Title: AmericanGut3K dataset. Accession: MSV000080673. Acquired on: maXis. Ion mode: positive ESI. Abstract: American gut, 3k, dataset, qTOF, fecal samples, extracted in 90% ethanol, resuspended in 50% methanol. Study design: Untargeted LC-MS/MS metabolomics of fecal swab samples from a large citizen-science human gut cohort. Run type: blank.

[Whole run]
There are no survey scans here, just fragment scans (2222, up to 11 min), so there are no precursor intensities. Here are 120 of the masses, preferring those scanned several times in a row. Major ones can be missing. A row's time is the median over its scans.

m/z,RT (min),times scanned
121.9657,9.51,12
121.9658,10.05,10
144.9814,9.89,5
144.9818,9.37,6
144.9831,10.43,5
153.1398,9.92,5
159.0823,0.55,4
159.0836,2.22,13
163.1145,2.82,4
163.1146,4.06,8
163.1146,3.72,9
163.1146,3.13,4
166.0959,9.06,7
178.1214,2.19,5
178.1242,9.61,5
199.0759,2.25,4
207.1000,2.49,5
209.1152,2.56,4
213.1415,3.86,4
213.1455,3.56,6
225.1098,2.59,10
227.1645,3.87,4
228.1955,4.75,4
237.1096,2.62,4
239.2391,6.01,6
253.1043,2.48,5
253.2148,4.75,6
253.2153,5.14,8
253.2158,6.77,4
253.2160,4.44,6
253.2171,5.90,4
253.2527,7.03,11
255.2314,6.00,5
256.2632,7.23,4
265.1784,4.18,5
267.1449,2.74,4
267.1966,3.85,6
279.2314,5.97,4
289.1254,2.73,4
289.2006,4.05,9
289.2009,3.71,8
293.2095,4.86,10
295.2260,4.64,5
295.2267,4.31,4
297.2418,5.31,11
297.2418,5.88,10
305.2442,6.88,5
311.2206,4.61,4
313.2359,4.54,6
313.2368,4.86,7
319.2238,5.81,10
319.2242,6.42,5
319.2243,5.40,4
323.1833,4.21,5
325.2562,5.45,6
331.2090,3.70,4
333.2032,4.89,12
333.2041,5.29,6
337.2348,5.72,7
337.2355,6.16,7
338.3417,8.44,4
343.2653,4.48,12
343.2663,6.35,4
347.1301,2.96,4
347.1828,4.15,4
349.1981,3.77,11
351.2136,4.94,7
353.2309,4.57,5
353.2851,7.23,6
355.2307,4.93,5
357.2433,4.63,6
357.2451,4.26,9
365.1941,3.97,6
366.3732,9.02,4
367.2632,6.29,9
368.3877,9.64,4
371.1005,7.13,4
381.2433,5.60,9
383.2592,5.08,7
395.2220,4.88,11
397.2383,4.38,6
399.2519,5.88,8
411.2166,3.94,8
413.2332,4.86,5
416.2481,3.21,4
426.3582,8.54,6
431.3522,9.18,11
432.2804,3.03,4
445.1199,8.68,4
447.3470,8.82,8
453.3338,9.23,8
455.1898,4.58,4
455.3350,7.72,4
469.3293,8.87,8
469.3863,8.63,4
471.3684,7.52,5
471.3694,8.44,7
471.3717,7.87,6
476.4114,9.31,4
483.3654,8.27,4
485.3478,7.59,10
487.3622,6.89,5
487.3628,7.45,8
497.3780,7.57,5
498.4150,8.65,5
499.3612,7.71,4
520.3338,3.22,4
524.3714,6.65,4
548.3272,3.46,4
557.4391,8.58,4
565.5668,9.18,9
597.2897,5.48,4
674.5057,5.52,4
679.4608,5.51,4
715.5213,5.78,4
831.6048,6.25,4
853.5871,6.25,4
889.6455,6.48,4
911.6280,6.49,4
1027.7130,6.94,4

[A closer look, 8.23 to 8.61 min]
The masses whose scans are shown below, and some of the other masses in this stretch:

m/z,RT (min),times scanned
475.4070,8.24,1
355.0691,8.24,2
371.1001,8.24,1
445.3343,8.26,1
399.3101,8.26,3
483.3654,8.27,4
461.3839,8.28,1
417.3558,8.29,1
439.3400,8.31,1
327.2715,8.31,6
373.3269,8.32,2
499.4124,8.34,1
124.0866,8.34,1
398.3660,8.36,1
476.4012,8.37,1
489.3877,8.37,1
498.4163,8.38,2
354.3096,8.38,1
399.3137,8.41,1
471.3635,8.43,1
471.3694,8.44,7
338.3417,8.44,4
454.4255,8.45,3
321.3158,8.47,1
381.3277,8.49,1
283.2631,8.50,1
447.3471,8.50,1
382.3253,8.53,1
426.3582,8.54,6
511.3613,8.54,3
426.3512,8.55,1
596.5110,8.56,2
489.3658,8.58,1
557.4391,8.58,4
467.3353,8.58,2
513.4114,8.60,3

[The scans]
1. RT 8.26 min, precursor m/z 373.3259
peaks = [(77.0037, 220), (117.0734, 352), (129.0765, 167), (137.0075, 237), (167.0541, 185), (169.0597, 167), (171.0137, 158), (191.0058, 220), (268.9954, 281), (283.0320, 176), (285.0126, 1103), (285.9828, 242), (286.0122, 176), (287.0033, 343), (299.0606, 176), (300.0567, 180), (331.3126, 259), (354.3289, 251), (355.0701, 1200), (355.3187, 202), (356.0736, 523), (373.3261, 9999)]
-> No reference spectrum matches. No formula scored well. Small ions: 169.0597 C7H9N2O3+.

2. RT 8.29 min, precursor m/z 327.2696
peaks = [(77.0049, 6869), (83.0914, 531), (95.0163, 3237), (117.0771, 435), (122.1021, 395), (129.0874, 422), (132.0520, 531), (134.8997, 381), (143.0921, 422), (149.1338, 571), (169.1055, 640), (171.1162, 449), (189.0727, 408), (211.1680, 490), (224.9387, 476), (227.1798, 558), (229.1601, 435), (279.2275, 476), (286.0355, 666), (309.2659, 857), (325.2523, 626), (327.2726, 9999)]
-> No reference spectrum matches. No formula scored well. Small ions: 171.1162 C13H15+.

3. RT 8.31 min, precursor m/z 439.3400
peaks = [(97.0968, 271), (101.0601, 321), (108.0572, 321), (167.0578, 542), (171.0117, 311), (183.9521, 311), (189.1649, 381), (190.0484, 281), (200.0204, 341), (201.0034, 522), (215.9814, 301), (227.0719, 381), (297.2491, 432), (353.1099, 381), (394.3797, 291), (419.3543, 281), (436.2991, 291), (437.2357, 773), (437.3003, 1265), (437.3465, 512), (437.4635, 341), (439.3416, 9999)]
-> Ion formula probably C24H48NaO5+. Another ion of the same compound would help confirm this.

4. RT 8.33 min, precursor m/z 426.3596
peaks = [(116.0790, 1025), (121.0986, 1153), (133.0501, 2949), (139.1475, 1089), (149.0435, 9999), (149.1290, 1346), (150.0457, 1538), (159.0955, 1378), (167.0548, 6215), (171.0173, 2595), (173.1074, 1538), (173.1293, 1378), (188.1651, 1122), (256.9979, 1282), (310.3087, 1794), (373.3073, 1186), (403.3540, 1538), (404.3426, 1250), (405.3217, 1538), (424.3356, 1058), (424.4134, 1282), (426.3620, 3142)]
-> Reads as siloxane background ion. This scan alone may not settle the call.

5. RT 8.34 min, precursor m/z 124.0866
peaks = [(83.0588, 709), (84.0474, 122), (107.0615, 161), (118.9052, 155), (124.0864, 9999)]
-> The ion is C6H10N3+. This scan alone may not settle the call.

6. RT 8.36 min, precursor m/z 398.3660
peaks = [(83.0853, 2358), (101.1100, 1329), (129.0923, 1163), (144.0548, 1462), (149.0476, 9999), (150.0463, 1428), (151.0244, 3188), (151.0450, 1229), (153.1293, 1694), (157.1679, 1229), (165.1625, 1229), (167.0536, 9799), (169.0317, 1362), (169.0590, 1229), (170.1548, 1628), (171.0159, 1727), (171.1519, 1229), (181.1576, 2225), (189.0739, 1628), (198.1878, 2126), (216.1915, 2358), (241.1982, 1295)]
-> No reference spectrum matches. No formula scored well. Small ions: 144.0548 C8H6N3+, 83.0853 C6H11+.

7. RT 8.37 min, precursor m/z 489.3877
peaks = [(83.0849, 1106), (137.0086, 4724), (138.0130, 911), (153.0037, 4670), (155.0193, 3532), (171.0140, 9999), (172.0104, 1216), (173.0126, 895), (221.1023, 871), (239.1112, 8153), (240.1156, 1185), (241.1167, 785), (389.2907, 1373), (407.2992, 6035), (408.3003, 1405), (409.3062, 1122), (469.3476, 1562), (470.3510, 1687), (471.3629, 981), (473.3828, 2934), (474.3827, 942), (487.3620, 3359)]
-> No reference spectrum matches. No formula scored well. Small ions: 83.0849 C6H11+.

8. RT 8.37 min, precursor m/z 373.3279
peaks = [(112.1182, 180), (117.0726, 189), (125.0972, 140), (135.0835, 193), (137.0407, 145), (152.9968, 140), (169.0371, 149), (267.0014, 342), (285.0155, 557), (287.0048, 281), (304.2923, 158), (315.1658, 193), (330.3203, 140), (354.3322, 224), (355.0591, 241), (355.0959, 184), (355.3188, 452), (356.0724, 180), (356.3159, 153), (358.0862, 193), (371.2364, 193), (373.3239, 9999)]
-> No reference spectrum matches. No formula scored well. Losses from the precursor: HNCO to 330.3203.

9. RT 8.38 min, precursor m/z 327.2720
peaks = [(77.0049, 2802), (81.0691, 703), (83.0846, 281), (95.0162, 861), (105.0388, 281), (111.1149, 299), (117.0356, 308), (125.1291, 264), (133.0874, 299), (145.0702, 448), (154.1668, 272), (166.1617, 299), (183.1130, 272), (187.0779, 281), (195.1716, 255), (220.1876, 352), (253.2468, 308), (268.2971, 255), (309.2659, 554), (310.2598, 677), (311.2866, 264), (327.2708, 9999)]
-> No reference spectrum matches. No formula scored well. Small ions: 83.0846 C6H11+, 81.0691 C6H9+.

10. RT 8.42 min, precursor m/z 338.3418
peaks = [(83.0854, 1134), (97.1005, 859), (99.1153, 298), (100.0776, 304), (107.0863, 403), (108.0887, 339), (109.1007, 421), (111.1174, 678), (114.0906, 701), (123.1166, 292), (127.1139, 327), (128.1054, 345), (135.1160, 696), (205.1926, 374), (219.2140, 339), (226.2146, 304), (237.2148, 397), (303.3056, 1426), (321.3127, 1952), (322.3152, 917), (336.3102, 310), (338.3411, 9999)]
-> Probably FA 22:1 amide, C22H43NO, as [M+H]+.
Peak formulas, by exact mass: 83.0854: C6H11+; 97.1005: C7H13+; 107.0863: C8H11+; 109.1007: C8H13+; 111.1174: C8H15+; 114.0906: C6H12NO+; 123.1166: C9H15+; 135.1160: C10H15+; 226.2146: C14H28NO+; 303.3056: C22H39+ (H2O + NH3 lost); 321.3127: C22H41O+ (NH3 lost); 338.3411: C22H44NO+ precursor

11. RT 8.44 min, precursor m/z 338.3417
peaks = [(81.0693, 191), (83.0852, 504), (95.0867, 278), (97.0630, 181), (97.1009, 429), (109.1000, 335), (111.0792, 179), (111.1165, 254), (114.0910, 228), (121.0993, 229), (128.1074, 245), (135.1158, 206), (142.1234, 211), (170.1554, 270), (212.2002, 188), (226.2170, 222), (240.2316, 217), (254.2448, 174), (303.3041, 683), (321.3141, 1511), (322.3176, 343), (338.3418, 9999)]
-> Tentatively the lipid FA 22:1 amide (C22H43NO, [M+H]+).
Peak formulas, by exact mass: 81.0693: C6H9+; 83.0852: C6H11+; 97.1009: C7H13+; 109.1000: C8H13+; 111.0792: C7H11O+; 111.1165: C8H15+; 114.0910: C6H12NO+; 128.1074: C7H14NO+; 135.1158: C10H15+; 142.1234: C8H16NO+; 212.2002: C13H26NO+; 226.2170: C14H28NO+; 240.2316: C15H30NO+ (C7H14 lost); 303.3041: C22H39+ (H2O + NH3 lost); 321.3141: C22H41O+ (NH3 lost); 338.3418: C22H44NO+ precursor

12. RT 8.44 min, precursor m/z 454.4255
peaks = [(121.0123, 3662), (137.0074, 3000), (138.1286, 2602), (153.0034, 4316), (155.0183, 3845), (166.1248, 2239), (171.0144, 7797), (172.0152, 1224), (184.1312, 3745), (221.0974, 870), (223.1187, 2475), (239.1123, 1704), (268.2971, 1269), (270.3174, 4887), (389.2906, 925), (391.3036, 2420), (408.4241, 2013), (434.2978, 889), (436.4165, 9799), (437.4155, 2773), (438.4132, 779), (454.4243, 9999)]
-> [M+H]+ of C28H55NO3; a weak lead is 10-(octadecylamino)-10-oxodecanoic acid, CCCCCCCCCCCCCCCCCCNC(=O)CCCCCCCCC(=O)O or something close to it.

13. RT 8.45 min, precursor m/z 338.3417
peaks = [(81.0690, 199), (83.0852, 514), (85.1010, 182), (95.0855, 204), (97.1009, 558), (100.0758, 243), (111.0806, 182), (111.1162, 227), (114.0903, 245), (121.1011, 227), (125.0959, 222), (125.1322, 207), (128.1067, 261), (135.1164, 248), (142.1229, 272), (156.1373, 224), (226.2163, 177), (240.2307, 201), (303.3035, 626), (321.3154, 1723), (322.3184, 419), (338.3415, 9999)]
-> FA 22:1 amide, C22H43NO, [M+H]+ (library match). Class: fatty acid amide.
Peak formulas, by exact mass: 81.0690: C6H9+; 83.0852: C6H11+; 85.1010: C6H13+; 95.0855: C7H11+; 97.1009: C7H13+; 100.0758: C5H10NO+; 111.0806: C7H11O+; 111.1162: C8H15+; 114.0903: C6H12NO+; 121.1011: C9H13+; 125.0959: C8H13O+; 125.1322: C9H17+; 128.1067: C7H14NO+; 135.1164: C10H15+; 142.1229: C8H16NO+; 156.1373: C9H18NO+; 226.2163: C14H28NO+; 240.2307: C15H30NO+ (C7H14 lost); 303.3035: C22H39+ (H2O + NH3 lost); 321.3154: C22H41O+ (NH3 lost); 338.3415: C22H44NO+ precursor

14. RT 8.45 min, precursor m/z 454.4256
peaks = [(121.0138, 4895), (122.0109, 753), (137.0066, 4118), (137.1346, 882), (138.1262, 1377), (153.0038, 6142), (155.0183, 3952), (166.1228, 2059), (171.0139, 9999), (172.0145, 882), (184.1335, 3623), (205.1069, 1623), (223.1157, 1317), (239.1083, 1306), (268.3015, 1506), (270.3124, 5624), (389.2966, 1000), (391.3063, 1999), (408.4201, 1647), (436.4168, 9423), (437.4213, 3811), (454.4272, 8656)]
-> The ion is C28H56NO3+.

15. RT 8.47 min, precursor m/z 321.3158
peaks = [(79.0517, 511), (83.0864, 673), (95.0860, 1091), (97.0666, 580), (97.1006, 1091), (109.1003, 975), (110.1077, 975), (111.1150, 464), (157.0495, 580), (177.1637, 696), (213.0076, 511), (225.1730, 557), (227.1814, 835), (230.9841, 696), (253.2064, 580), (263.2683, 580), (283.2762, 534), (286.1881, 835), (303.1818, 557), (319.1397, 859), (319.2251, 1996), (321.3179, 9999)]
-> Comes out with scan 10, and the two masses fit one molecule, C22H43NO, as [M+H]+ there and [M+H-NH3]+ here. Going by this scan only: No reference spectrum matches. No formula scored well. Small ions: 109.1003 C8H13+, 97.1006 C7H13+, 95.0860 C7H11+.

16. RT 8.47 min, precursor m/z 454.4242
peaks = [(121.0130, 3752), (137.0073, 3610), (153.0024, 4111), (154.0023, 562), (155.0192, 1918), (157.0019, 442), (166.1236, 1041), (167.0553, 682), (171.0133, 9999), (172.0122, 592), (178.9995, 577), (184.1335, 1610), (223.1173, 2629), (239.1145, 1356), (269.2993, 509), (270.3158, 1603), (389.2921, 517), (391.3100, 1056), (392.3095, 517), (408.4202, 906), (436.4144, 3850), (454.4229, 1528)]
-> The ion is C28H56NO3+. Much of the strong signal is not assigned to this ion.

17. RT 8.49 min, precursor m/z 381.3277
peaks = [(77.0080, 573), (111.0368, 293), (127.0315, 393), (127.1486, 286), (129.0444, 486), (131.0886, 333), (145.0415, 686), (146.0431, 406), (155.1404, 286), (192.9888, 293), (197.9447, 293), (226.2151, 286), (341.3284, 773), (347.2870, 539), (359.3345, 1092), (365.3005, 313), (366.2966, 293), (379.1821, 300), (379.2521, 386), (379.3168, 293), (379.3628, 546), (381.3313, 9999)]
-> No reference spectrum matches. No formula scored well. Small ions: 129.0444 C8H5N2+, 127.1486 C9H19+.

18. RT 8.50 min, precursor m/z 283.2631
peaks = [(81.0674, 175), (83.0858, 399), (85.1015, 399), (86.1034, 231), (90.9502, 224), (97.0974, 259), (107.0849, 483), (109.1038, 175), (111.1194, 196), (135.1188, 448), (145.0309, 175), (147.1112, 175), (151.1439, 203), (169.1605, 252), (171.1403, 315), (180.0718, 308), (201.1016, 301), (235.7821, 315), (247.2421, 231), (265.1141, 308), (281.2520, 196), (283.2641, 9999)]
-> The ion is C18H35O2+.

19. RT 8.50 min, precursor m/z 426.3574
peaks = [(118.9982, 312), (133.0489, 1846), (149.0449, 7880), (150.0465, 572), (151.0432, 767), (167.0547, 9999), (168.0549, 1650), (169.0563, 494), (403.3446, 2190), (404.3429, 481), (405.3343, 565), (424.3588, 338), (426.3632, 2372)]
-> Reads as siloxane background ion.

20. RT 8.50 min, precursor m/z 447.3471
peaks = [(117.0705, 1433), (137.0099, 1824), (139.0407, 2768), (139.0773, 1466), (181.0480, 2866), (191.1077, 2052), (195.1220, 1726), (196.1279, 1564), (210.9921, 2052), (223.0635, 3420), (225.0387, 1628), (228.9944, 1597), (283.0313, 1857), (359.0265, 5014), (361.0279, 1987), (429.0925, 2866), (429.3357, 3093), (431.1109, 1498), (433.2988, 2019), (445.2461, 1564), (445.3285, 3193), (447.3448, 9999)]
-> Ion formula probably C28H47O4+. Much of the strong signal is not assigned to this ion.

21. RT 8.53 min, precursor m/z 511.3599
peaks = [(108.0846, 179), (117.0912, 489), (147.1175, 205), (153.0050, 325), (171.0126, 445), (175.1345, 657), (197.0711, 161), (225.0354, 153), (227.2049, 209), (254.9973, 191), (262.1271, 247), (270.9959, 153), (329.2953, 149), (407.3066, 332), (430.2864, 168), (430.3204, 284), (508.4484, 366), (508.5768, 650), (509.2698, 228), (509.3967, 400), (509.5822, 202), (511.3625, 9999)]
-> Ion formula probably C27H52NaO7+. Another ion of the same compound would help confirm this.

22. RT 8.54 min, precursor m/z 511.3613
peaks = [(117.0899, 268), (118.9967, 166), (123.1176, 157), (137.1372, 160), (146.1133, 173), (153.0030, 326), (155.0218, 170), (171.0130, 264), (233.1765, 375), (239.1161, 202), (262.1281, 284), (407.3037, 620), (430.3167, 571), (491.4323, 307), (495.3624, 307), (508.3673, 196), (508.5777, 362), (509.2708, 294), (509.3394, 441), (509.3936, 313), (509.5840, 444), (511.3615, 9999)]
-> Ion formula probably C27H52NaO7+. Another ion of the same compound would help confirm this.

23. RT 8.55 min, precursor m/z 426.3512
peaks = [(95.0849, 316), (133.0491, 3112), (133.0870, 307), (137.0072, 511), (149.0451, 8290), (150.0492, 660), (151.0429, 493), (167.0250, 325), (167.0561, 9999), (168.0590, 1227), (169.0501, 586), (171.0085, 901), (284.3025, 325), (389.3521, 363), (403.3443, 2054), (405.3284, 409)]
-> Reads as siloxane background ion.

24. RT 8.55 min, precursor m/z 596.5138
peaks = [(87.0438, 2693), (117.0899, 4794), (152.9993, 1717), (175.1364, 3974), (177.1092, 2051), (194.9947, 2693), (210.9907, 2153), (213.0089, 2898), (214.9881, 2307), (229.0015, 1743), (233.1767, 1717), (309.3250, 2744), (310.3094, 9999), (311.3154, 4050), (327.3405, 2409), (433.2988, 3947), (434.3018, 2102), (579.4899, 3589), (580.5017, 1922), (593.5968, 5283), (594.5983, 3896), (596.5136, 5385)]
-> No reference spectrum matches. No formula scored well. Small ions: 87.0438 C4H7O2+.

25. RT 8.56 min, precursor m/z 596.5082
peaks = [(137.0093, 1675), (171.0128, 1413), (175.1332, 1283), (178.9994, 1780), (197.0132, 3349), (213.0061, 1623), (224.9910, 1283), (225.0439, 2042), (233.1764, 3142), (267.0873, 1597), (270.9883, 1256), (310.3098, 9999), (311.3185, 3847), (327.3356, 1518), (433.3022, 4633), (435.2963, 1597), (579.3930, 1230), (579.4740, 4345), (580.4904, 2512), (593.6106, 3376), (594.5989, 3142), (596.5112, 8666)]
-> Ion formula probably C32H70NO8+. This scan alone may not settle the call.

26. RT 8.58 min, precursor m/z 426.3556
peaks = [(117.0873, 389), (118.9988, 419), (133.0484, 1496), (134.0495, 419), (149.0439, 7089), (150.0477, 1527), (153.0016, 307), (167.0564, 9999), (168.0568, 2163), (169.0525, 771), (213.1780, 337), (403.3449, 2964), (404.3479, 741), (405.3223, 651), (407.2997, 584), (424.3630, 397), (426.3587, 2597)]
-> Reads as siloxane background ion.

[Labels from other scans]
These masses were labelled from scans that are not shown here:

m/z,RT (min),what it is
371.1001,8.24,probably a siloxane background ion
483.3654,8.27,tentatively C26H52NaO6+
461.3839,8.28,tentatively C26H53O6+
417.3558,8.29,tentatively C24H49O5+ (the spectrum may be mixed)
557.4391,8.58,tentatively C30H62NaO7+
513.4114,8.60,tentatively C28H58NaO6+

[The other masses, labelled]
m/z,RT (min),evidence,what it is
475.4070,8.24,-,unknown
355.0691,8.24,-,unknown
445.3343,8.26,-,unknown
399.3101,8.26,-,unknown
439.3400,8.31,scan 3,tentatively C24H48NaO5+
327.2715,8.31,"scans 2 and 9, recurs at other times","unknown (perhaps background, or a peak's tail)"
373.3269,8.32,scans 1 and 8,unknown
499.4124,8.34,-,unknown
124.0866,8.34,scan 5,probably C6H10N3+
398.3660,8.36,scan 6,unknown
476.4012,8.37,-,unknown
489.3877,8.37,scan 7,unknown
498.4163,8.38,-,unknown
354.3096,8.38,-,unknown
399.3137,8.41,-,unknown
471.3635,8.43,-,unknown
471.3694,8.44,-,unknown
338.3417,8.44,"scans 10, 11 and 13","likely FA 22:1 amide, C22H43NO [M+H]+, usually a lab contaminant"
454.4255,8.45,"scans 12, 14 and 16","tentatively 10-(octadecylamino)-10-oxodecanoic acid or an isomer, C28H55NO3 [M+H]+, usually a lab contaminant"
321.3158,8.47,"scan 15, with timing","probably [M+H-NH3]+ of the molecule that gives 338.3417 (likely FA 22:1 amide), usually a lab contaminant"
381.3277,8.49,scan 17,unknown
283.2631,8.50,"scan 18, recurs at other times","probably C18H35O2+ (perhaps background, or a peak's tail)"
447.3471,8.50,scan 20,tentatively C28H47O4+ (the spectrum may be mixed)
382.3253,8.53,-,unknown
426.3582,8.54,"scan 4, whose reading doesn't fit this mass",unknown
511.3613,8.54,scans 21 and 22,tentatively C27H52NaO7+
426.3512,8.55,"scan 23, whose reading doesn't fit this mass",unknown
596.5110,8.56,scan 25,tentatively C32H70NO8+
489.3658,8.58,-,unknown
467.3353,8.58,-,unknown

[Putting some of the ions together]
- At 8.44 min, 2 masses probably come from one molecule, likely FA 22:1 amide (C22H43NO), usually a lab contaminant: 338.3417 [M+H]+ and 321.3158 [M+H-NH3]+.